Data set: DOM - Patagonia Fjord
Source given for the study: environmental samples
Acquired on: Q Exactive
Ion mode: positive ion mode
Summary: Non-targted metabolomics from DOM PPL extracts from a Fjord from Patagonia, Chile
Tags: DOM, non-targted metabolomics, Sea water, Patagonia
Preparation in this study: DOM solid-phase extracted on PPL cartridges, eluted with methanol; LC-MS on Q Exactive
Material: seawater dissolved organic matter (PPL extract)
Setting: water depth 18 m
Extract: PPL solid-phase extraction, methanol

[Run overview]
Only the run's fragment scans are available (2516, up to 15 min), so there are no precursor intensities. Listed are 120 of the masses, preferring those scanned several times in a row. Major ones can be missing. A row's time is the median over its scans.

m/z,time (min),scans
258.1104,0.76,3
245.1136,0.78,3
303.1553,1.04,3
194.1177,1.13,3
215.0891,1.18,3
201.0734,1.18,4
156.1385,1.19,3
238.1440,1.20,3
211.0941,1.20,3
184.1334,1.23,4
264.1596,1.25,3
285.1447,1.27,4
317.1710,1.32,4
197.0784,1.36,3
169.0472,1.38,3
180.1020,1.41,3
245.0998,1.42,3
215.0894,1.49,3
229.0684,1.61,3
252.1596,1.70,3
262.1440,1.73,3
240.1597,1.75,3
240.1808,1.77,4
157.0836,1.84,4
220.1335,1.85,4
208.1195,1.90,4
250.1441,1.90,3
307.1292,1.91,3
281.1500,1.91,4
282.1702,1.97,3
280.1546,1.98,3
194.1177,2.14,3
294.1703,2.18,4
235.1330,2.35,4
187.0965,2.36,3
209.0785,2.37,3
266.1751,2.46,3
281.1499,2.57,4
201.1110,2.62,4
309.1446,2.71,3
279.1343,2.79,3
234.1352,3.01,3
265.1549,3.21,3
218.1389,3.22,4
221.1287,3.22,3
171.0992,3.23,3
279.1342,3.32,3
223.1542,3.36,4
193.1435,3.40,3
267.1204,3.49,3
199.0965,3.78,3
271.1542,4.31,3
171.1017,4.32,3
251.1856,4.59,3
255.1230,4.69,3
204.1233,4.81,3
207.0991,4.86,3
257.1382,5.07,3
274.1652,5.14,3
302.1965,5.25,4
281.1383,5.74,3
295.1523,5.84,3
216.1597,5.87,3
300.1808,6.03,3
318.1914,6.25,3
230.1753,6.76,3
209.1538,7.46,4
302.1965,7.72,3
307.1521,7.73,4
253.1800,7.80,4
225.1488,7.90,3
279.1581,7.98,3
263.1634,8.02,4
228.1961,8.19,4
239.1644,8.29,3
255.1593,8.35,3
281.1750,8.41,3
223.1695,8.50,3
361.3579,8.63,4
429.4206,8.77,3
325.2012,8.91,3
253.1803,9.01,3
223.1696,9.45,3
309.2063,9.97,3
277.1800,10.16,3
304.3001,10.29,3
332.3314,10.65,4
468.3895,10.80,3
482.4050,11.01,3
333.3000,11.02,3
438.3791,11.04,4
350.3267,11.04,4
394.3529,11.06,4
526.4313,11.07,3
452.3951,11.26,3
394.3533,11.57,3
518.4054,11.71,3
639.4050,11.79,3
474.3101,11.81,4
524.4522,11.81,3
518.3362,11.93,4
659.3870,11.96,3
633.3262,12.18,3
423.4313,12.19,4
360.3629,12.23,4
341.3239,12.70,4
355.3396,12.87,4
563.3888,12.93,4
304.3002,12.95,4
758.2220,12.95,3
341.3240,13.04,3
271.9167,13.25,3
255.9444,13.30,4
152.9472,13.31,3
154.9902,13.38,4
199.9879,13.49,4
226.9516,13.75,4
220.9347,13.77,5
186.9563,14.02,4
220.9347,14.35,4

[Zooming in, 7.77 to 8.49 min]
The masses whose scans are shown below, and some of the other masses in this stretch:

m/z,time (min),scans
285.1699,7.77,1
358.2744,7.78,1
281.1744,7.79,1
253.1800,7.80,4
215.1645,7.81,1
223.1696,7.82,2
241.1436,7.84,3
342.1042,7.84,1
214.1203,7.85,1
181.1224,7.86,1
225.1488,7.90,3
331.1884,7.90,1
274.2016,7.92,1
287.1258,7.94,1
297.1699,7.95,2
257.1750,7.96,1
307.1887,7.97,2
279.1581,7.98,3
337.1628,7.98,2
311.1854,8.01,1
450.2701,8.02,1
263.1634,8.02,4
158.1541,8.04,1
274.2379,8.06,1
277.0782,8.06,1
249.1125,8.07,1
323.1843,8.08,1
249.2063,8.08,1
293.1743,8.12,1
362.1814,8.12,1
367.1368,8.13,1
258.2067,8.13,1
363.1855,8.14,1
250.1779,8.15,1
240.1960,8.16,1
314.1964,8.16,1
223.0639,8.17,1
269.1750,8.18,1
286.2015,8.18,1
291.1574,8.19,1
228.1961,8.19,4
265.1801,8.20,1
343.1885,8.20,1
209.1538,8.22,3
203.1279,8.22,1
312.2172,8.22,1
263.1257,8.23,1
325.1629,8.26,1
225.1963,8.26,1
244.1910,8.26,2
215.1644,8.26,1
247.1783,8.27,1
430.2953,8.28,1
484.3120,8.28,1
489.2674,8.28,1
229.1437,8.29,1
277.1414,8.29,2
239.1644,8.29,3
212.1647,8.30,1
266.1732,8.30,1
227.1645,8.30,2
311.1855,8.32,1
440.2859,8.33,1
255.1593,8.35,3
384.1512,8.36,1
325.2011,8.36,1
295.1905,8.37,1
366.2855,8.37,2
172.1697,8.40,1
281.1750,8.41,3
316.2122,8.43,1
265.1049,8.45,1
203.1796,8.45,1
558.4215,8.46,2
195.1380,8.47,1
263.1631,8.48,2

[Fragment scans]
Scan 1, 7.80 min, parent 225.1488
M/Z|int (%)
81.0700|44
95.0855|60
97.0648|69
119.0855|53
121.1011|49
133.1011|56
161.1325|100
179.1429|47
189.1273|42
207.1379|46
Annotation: Composition C13H21O3+; not identified further.
Annotated peaks: m/z 207.1379 C13H19O2+ loss of H2O; m/z 189.1273 C13H17O+ loss of 2 H2O; m/z 179.1429 C12H19O+ loss of CH2O2; m/z 161.1325 C12H17+ loss of CH2O2 + H2O; m/z 119.0855 C9H11+; m/z 97.0648 C6H9O+; m/z 95.0855 C7H11+; m/z 81.0700 C6H9+

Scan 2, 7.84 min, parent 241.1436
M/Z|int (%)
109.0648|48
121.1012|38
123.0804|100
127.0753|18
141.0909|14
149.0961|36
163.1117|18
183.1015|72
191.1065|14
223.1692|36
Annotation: Composition C13H21O4+; not identified further.
Annotated peaks: m/z 191.1065 C12H15O2+; m/z 183.1015 C10H15O3+ loss of C3H6O; m/z 163.1117 C11H15O+ loss of C2H6O3; m/z 149.0961 C10H13O+ loss of C3H8O3; m/z 141.0909 C8H13O2+; m/z 127.0753 C7H11O2+; m/z 109.0648 C7H9O+

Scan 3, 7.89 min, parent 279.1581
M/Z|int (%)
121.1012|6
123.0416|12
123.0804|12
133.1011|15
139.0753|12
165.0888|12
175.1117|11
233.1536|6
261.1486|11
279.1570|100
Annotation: By mass alone: 139.0753 C8H11O2+.

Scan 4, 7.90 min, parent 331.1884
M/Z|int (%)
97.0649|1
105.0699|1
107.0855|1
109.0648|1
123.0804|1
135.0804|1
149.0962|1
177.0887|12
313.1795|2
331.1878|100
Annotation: Composition C18H28NaO4+; not identified further. Another ion of the same compound would help confirm this.
Annotated peaks: m/z 331.1878 precursor; m/z 177.0887 C9H14NaO2+; m/z 149.0962 C10H13O+; m/z 135.0804 C9H11O+; m/z 109.0648 C7H9O+; m/z 107.0855 C8H11+; m/z 105.0699 C8H9+; m/z 97.0649 C6H9O+

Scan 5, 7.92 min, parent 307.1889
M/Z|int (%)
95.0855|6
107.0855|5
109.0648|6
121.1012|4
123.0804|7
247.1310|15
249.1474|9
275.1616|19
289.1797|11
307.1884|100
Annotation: Neutral losses: CH4O to 275.1616. By mass alone: 109.0648 C7H9O+, 107.0855 C8H11+, 95.0855 C7H11+.

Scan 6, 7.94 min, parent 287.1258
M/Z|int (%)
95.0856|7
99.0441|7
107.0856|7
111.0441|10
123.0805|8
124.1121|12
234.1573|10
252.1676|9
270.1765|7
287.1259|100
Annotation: Best ion formula, uncertain: C15H20NaO4+. Another ion of the same compound would help confirm this.
Annotated peaks: m/z 287.1259 precursor; m/z 111.0441 C6H7O2+; m/z 107.0856 C8H11+; m/z 99.0441 C5H7O2+; m/z 95.0856 C7H11+

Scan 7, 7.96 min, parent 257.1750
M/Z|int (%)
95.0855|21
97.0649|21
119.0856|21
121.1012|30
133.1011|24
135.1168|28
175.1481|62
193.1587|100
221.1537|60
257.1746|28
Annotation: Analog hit: Dodecanedioic acid | O=C(O)CCCCCCCCCCC(=O)O | [M+H]+ | delta +26.0157 | +C2H2. So [M+H]+ of C14H24O4. Probably C2H2 more (two carbons and a double bond); the site is not known. The scaffold is a hypothesis.
Annotated peaks: m/z 257.1746 precursor; m/z 221.1537 C14H21O2+ loss of 2 H2O; m/z 193.1587 C13H21O+ loss of CH2O2 + H2O; m/z 175.1481 C13H19+; m/z 135.1168 C10H15+; m/z 119.0856 C9H11+; m/z 97.0649 C6H9O+; m/z 95.0855 C7H11+

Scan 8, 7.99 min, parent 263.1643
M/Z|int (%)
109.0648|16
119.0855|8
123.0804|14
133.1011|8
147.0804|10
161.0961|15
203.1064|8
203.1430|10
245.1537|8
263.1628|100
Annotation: Composition C16H23O3+; not identified further. A better scan would help confirm this.
Annotated peaks: m/z 263.1628 precursor; m/z 245.1537 C16H21O2+ loss of H2O; m/z 203.1430 C14H19O+ loss of C2H4O2; m/z 203.1064 C13H15O2+ loss of C3H8O; m/z 161.0961 C11H13O+; m/z 147.0804 C10H11O+; m/z 119.0855 C9H11+; m/z 109.0648 C7H9O+

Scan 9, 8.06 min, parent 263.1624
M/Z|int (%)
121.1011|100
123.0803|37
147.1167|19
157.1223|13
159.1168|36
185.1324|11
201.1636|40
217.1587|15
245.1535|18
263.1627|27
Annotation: Best ion formula, uncertain: C14H24NaO3+. Another ion of the same compound would help confirm this.
Annotated peaks: m/z 263.1627 precursor; m/z 185.1324 C14H17+; m/z 159.1168 C12H15+; m/z 157.1223 C9H17O2+; m/z 147.1167 C11H15+

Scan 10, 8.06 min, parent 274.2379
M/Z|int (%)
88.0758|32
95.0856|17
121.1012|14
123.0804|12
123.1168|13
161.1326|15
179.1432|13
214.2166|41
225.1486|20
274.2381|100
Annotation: Best ion formula, uncertain: C15H32NO3+.
Annotated peaks: m/z 274.2381 precursor; m/z 214.2166 C13H28NO+ loss of C2H4O2; m/z 179.1432 C12H19O+; m/z 161.1326 C12H17+; m/z 123.1168 C9H15+; m/z 95.0856 C7H11+; m/z 88.0758 C4H10NO+

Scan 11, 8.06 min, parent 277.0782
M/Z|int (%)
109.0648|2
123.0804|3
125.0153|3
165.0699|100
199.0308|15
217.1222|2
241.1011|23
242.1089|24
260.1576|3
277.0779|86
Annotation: Composition C19H14Cl+; not identified further.
Annotated peaks: m/z 277.0779 precursor; m/z 242.1089 C19H14+•; m/z 241.1011 C19H13+ loss of HCl; m/z 199.0308 C13H8Cl+ loss of C6H6; m/z 165.0699 C13H9+

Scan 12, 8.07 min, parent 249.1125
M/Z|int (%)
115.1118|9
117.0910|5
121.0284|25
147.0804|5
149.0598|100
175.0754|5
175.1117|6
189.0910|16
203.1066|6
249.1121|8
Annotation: Composition C14H17O4+; not identified further.
Annotated peaks: m/z 249.1121 precursor; m/z 203.1066 C13H15O2+ loss of CH2O2; m/z 189.0910 C12H13O2+ loss of C2H4O2; m/z 175.1117 C12H15O+ loss of C2H2O3; m/z 175.0754 C11H11O2+ loss of C3H6O2; m/z 149.0598 C9H9O2+; m/z 147.0804 C10H11O+; m/z 121.0284 C7H5O2+; m/z 117.0910 C6H13O2+

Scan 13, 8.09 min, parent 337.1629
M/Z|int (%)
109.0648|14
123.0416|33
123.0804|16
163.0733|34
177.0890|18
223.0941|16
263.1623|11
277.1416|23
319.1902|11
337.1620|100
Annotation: Ion C16H26NaO6+, likely [M+Na]+ of C16H26O6; structure open.
Annotated peaks: m/z 337.1620 precursor; m/z 277.1416 C14H22NaO4+ loss of C2H4O2; m/z 263.1623 C14H24NaO3+ loss of C2H2O3; m/z 223.0941 C10H16NaO4+; m/z 177.0890 C9H14NaO2+; m/z 163.0733 C8H12NaO2+; m/z 123.0416 C5H8NaO2+; m/z 109.0648 C7H9O+

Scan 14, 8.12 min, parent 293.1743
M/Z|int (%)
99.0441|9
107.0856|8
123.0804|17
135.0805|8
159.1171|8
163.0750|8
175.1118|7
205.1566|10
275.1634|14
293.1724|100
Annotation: Neutral losses: H2O to 275.1634. By mass alone: 159.1171 C12H15+, 135.0805 C9H11O+, 107.0856 C8H11+, 99.0441 C5H7O2+.

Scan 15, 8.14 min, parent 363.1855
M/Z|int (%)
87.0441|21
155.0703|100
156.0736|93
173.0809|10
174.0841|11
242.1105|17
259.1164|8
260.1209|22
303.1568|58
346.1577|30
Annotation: Neutral losses: NH3 to 346.1577. By mass alone: 173.0809 C8H13O4+, 155.0703 C8H11O3+, 87.0441 C4H7O2+.

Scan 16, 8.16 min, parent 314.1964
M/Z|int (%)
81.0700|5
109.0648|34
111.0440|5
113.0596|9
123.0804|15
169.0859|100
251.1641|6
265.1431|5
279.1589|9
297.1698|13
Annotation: Ion C16H28NO5+, likely [M+NH4]+ of C16H24O5; structure open.
Annotated peaks: m/z 297.1698 C16H25O5+ loss of NH3; m/z 279.1589 C16H23O4+ loss of H2O + NH3; m/z 265.1431 C15H21O4+; m/z 251.1641 C15H23O3+ loss of CH5NO2; m/z 169.0859 C9H13O3+; m/z 113.0596 C6H9O2+; m/z 111.0440 C6H7O2+; m/z 109.0648 C7H9O+; m/z 81.0700 C6H9+

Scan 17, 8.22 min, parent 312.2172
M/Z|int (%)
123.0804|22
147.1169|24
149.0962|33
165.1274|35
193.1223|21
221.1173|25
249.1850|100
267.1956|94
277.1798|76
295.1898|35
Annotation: Ion C17H30NO4+, likely [M+NH4]+ of C17H26O4; structure open.
Annotated peaks: m/z 295.1898 C17H27O4+ loss of NH3; m/z 277.1798 C17H25O3+ loss of H2O + NH3; m/z 267.1956 C16H27O3+ loss of CH3NO; m/z 249.1850 C16H25O2+ loss of CH5NO2; m/z 193.1223 C12H17O2+; m/z 165.1274 C11H17O+; m/z 149.0962 C10H13O+; m/z 147.1169 C11H15+

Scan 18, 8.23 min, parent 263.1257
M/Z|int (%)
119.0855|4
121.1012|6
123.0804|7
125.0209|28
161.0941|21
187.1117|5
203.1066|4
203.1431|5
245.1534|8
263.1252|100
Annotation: Ion C13H20NaO4+, likely [M+Na]+ of C13H20O4; structure open.
Annotated peaks: m/z 263.1252 precursor; m/z 203.1066 C13H15O2+; m/z 187.1117 C13H15O+; m/z 161.0941 C9H14NaO+; m/z 125.0209 C4H6NaO3+; m/z 119.0855 C9H11+

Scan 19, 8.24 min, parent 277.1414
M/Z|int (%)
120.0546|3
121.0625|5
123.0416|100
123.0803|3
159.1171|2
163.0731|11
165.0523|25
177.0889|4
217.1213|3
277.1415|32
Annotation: Ion C14H22NaO4+, likely [M+Na]+ of C14H22O4; structure open.
Annotated peaks: m/z 277.1415 precursor; m/z 165.0523 C7H10NaO3+; m/z 163.0731 C8H12NaO2+; m/z 123.0416 C5H8NaO2+; m/z 121.0625 C6H10NaO+

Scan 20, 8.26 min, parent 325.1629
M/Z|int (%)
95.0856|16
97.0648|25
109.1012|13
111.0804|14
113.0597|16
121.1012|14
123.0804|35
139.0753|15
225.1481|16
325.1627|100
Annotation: Composition C15H26NaO6+; not identified further. Another ion of the same compound would help confirm this.
Annotated peaks: m/z 325.1627 precursor; m/z 225.1481 C13H21O3+; m/z 139.0753 C8H11O2+; m/z 113.0597 C6H9O2+; m/z 111.0804 C7H11O+; m/z 109.1012 C8H13+; m/z 97.0648 C6H9O+; m/z 95.0856 C7H11+

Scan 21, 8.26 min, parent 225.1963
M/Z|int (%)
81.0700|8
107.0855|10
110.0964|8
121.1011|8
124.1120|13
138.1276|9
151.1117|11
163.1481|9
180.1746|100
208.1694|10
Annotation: Composition C13H25N2O+; not identified further.
Annotated peaks: m/z 208.1694 C13H22NO+ loss of NH3; m/z 180.1746 C12H22N+ loss of CH3NO; m/z 163.1481 C12H19+ loss of CH6N2O; m/z 151.1117 C10H15O+ loss of C3H10N2; m/z 138.1276 C9H16N+ loss of C4H9NO; m/z 124.1120 C8H14N+; m/z 110.0964 C7H12N+; m/z 107.0855 C8H11+; m/z 81.0700 C6H9+

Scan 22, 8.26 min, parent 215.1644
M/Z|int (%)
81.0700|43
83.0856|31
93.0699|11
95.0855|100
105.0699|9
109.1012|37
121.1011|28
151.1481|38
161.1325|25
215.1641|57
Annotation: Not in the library, but it fragments like 3-Hydroxydecanoic acid (CCCCCCCC(O)CC(=O)O) offset by +26.0157 = +C2H2. Formula C12H22O3, [M+H]+. The formula is firmer than the structure.
Annotated peaks: m/z 215.1641 precursor; m/z 161.1325 C12H17+ loss of 3 H2O; m/z 109.1012 C8H13+; m/z 105.0699 C8H9+; m/z 95.0855 C7H11+; m/z 93.0699 C7H9+; m/z 83.0856 C6H11+; m/z 81.0700 C6H9+

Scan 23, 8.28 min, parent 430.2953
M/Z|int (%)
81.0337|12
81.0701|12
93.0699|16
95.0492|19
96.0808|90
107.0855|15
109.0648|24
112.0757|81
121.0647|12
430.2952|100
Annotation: Composition C26H40NO4+; not identified further.
Annotated peaks: m/z 430.2952 precursor; m/z 121.0647 C8H9O+; m/z 112.0757 C6H10NO+; m/z 109.0648 C7H9O+; m/z 107.0855 C8H11+; m/z 96.0808 C6H10N+; m/z 95.0492 C6H7O+; m/z 93.0699 C7H9+; m/z 81.0701 C6H9+; m/z 81.0337 C5H5O+

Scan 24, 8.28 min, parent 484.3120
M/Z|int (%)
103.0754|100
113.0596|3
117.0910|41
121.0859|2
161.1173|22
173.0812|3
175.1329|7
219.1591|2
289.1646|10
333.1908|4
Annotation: Ion C22H46NO10+, likely [M+NH4]+ of C22H42O10; structure open.
Annotated peaks: m/z 175.1329 C9H19O3+; m/z 161.1173 C8H17O3+; m/z 117.0910 C6H13O2+; m/z 103.0754 C5H11O2+

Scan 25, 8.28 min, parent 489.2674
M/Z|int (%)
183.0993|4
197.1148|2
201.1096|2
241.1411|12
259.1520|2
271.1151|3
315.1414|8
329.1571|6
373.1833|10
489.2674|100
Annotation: Elutes with scan 24, and the two masses fit one molecule, C22H42O10, as [M+NH4]+ there and [M+Na]+ here. That would make the ion C22H42NaO10+.
Annotated peaks: m/z 489.2674 precursor; m/z 373.1833 C16H30NaO8+; m/z 329.1571 C14H26NaO7+; m/z 315.1414 C13H24NaO7+; m/z 271.1151 C11H20NaO6+; m/z 259.1520 C11H24NaO5+; m/z 241.1411 C11H22NaO4+; m/z 201.1096 C8H18NaO4+; m/z 197.1148 C9H18NaO3+; m/z 183.0993 C8H16NaO3+

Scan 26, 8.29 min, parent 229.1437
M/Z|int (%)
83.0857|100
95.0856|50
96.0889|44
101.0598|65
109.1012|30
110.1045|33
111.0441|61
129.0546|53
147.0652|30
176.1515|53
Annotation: Ion C12H21O4+, likely [M+H]+ of C12H20O4; structure open.
Ranked candidates for C12H20O4 [M+H]+: 1,8-dioxacyclotetradecane-2,7-dione, O=C1CCCCC(=O)OCCCCCCO1 (0.10); 2-pentyl-1,3-dioxonane-4,9-dione, CCCCCC1OC(=O)CCCCC(=O)O1 (0.07); none of these (0.83)
Annotated peaks: m/z 147.0652 C6H11O4+ loss of C6H10; m/z 129.0546 C6H9O3+; m/z 111.0441 C6H7O2+; m/z 109.1012 C8H13+; m/z 101.0598 C5H9O2+; m/z 95.0856 C7H11+; m/z 83.0857 C6H11+

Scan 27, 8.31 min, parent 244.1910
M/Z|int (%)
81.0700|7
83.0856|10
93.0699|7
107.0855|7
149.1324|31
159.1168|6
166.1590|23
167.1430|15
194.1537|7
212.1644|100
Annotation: Ion C13H26NO3+, likely [M+H]+ of C13H25NO3; structure open.
Annotated peaks: m/z 212.1644 C12H22NO2+ loss of CH4O; m/z 194.1537 C12H20NO+; m/z 167.1430 C11H19O+ loss of C2H7NO2; m/z 166.1590 C11H20N+ loss of C2H6O3; m/z 159.1168 C12H15+; m/z 149.1324 C11H17+; m/z 107.0855 C8H11+; m/z 93.0699 C7H9+; m/z 83.0856 C6H11+; m/z 81.0700 C6H9+

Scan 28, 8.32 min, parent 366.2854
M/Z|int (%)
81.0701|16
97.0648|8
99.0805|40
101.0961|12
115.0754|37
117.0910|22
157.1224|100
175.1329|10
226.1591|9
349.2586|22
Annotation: Ion C18H40NO6+, likely [M+NH4]+ of C18H36O6; structure open.
Ranked candidates for C18H36O6 [M+NH4]+: CC1COC(C)COC(C)COC(C)COC(C)COC(C)CO1 (0.07); 1,5,9,13,17,21-hexaoxacyclotetracosane, C1COCCCOCCCOCCCOCCCOCCCOC1 (0.04); C=CCOCC(C)OCC(C)OCC(C)OCC(C)OCC(C)O (0.04); none of these (0.85)
Annotated peaks: m/z 349.2586 C18H37O6+ loss of NH3; m/z 175.1329 C9H19O3+; m/z 157.1224 C9H17O2+; m/z 117.0910 C6H13O2+; m/z 115.0754 C6H11O2+; m/z 101.0961 C6H13O+; m/z 99.0805 C6H11O+; m/z 97.0648 C6H9O+; m/z 81.0701 C6H9+

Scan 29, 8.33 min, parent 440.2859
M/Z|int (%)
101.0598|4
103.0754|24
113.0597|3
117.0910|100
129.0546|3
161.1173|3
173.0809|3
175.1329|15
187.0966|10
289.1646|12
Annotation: Ion C20H42NO9+, likely [M+NH4]+ of C20H38O9; structure open.
Annotated peaks: m/z 187.0966 C9H15O4+; m/z 175.1329 C9H19O3+; m/z 117.0910 C6H13O2+; m/z 103.0754 C5H11O2+; m/z 101.0598 C5H9O2+

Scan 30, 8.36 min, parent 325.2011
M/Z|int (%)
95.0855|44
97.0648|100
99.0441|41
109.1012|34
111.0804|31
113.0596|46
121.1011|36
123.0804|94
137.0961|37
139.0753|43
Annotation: Best ion formula, uncertain: C18H29O5+.
Annotated peaks: m/z 139.0753 C8H11O2+; m/z 137.0961 C9H13O+; m/z 113.0596 C6H9O2+; m/z 111.0804 C7H11O+; m/z 109.1012 C8H13+; m/z 99.0441 C5H7O2+; m/z 97.0648 C6H9O+; m/z 95.0855 C7H11+

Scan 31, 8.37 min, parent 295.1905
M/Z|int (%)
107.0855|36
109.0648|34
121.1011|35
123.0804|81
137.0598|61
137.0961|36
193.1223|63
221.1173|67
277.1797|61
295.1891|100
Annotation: Composition C17H27O4+; not identified further.
Annotated peaks: m/z 295.1891 precursor; m/z 277.1797 C17H25O3+ loss of H2O; m/z 221.1173 C13H17O3+ loss of C4H10O; m/z 193.1223 C12H17O2+; m/z 137.0961 C9H13O+; m/z 137.0598 C8H9O2+; m/z 109.0648 C7H9O+; m/z 107.0855 C8H11+

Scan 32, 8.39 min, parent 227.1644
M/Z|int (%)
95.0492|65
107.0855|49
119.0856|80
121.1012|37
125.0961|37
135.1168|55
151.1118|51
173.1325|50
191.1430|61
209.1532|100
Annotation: Composition C13H23O3+; not identified further.
Annotated peaks: m/z 209.1532 C13H21O2+ loss of H2O; m/z 191.1430 C13H19O+ loss of 2 H2O; m/z 173.1325 C13H17+ loss of 3 H2O; m/z 151.1118 C10H15O+ loss of C3H8O2; m/z 135.1168 C10H15+ loss of C3H8O3; m/z 125.0961 C8H13O+; m/z 119.0856 C9H11+; m/z 107.0855 C8H11+; m/z 95.0492 C6H7O+

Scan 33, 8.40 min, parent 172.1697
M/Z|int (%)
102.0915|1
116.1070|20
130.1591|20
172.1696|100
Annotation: Ion C10H22NO+, likely [M+H]+ of C10H21NO; structure open.
Ranked candidates for C10H21NO [M+H]+: N,N-Dibutylacetamide, CCCCN(CCCC)C(C)=O (0.44); none of these (0.56)
Annotated peaks: m/z 172.1696 precursor; m/z 130.1591 C8H20N+ loss of C2H2O; m/z 116.1070 C6H14NO+ loss of C4H8

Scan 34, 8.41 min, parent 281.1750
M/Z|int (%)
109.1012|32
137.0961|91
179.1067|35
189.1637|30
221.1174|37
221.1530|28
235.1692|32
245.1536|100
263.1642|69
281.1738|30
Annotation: Composition C16H25O4+; not identified further.
Annotated peaks: m/z 281.1738 precursor; m/z 263.1642 C16H23O3+ loss of H2O; m/z 245.1536 C16H21O2+ loss of 2 H2O; m/z 235.1692 C15H23O2+ loss of CH2O2; m/z 221.1530 C14H21O2+ loss of C2H4O2; m/z 221.1174 C13H17O3+ loss of C3H8O; m/z 189.1637 C14H21+ loss of C2H4O4; m/z 179.1067 C11H15O2+; m/z 137.0961 C9H13O+; m/z 109.1012 C8H13+

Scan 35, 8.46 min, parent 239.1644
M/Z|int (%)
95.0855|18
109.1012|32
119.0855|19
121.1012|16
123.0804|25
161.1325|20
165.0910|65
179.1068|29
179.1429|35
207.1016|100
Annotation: Composition C14H23O3+; not identified further.
Annotated peaks: m/z 179.1429 C12H19O+ loss of C2H4O2; m/z 179.1068 C11H15O2+ loss of C3H8O; m/z 165.0910 C10H13O2+ loss of C4H10O; m/z 161.1325 C12H17+ loss of C2H6O3; m/z 119.0855 C9H11+; m/z 109.1012 C8H13+; m/z 95.0855 C7H11+

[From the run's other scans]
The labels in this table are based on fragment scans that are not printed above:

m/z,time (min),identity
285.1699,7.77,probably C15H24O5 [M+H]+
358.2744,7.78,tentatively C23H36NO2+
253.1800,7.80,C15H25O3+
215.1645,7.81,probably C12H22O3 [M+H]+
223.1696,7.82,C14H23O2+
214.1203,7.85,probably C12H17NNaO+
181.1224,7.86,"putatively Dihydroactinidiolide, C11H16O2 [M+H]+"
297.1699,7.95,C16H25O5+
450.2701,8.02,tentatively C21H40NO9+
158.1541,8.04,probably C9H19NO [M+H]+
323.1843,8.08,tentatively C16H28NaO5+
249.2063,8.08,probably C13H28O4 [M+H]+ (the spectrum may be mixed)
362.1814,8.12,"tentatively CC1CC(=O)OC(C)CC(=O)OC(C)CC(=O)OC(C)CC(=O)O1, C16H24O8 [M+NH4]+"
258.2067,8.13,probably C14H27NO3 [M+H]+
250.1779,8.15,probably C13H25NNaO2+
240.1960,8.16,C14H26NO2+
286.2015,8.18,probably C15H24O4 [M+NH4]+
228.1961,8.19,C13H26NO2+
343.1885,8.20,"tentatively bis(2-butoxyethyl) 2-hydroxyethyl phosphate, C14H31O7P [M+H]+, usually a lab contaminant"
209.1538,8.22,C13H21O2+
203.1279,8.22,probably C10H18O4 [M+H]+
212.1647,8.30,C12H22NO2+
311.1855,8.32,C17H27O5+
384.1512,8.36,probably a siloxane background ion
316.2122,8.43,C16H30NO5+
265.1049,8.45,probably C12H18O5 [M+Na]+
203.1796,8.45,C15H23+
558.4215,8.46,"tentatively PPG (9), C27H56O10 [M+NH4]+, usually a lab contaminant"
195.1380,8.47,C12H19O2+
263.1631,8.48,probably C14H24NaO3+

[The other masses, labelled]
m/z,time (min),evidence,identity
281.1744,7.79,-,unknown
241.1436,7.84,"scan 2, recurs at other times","C13H21O4+ (perhaps background, or a peak's tail)"
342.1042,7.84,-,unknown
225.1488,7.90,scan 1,C13H21O3+
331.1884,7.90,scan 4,probably C18H28NaO4+
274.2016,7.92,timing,probably [M+NH4]+ of the molecule that gives 257.1750 (C14H24O4)
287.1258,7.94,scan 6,tentatively C15H20NaO4+
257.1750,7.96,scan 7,probably C14H24O4 [M+H]+
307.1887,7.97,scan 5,unknown
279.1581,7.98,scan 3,unknown
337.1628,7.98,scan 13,probably C16H26O6 [M+Na]+
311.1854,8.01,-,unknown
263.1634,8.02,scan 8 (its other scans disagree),probably C16H23O3+
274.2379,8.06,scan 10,tentatively C15H32NO3+
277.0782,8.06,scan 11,C19H14Cl+
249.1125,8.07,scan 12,C14H17O4+
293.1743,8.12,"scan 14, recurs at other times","unknown (perhaps background, or a peak's tail)"
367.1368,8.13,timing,probably [M+Na]+ of the molecule that gives 362.1814 (tentatively CC1CC(=O)OC(C)CC(=O)OC(C)CC(=O)OC(C)CC(=O)O1)
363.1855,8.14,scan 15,unknown
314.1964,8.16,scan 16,probably C16H24O5 [M+NH4]+
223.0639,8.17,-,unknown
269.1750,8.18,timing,probably [M+H]+ of the molecule that gives 286.2015 (C15H24O4)
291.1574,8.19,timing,probably [M+Na]+ of the molecule that gives 286.2015 (C15H24O4)
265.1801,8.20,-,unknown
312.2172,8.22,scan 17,probably C17H26O4 [M+NH4]+
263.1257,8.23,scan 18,probably C13H20O4 [M+Na]+
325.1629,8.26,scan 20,probably C15H26NaO6+
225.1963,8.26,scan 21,C13H25N2O+
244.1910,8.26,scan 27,probably C13H25NO3 [M+H]+
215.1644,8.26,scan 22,probably C12H22O3 [M+H]+
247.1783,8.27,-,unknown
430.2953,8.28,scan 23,C26H40NO4+
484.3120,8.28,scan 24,probably C22H42O10 [M+NH4]+
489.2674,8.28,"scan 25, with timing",probably [M+Na]+ of the molecule that gives 484.3120 (C22H42O10)
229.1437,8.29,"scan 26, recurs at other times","probably C12H20O4 [M+H]+ (perhaps background, or a peak's tail)"
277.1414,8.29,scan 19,probably C14H22O4 [M+Na]+
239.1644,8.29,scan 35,C14H23O3+
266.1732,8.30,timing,probably [M+Na]+ of the molecule that gives 244.1910 (C13H25NO3)
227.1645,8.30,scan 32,C13H23O3+
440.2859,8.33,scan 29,probably C20H38O9 [M+NH4]+
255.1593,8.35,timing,probably [M+H]+ of the molecule that gives 277.1414 (C14H22O4)
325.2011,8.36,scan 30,tentatively C18H29O5+
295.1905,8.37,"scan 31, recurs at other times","C17H27O4+ (perhaps background, or a peak's tail)"
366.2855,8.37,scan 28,probably C18H36O6 [M+NH4]+
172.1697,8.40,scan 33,probably C10H21NO [M+H]+
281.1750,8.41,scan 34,C16H25O4+

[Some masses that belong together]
- At 7.96 min, 2 masses probably come from one molecule, C14H24O4: 257.1750 [M+H]+ and 274.2016 [M+NH4]+.
- At 8.12 min, 2 masses probably come from one molecule, tentatively CC1CC(=O)OC(C)CC(=O)OC(C)CC(=O)OC(C)CC(=O)O1 (C16H24O8): 362.1814 [M+NH4]+ and 367.1368 [M+Na]+.
- At 8.18 min, 3 masses probably come from one molecule, C15H24O4: 286.2015 [M+NH4]+, 269.1750 [M+H]+ and 291.1574 [M+Na]+.
- At 8.26 min, 2 masses probably come from one molecule, C13H25NO3: 244.1910 [M+H]+ and 266.1732 [M+Na]+.
- At 8.28 min, 2 masses probably come from one molecule, C22H42O10: 484.3120 [M+NH4]+ and 489.2674 [M+Na]+.
- At 8.29 min, 2 masses probably come from one molecule, C14H22O4: 277.1414 [M+Na]+ and 255.1593 [M+H]+.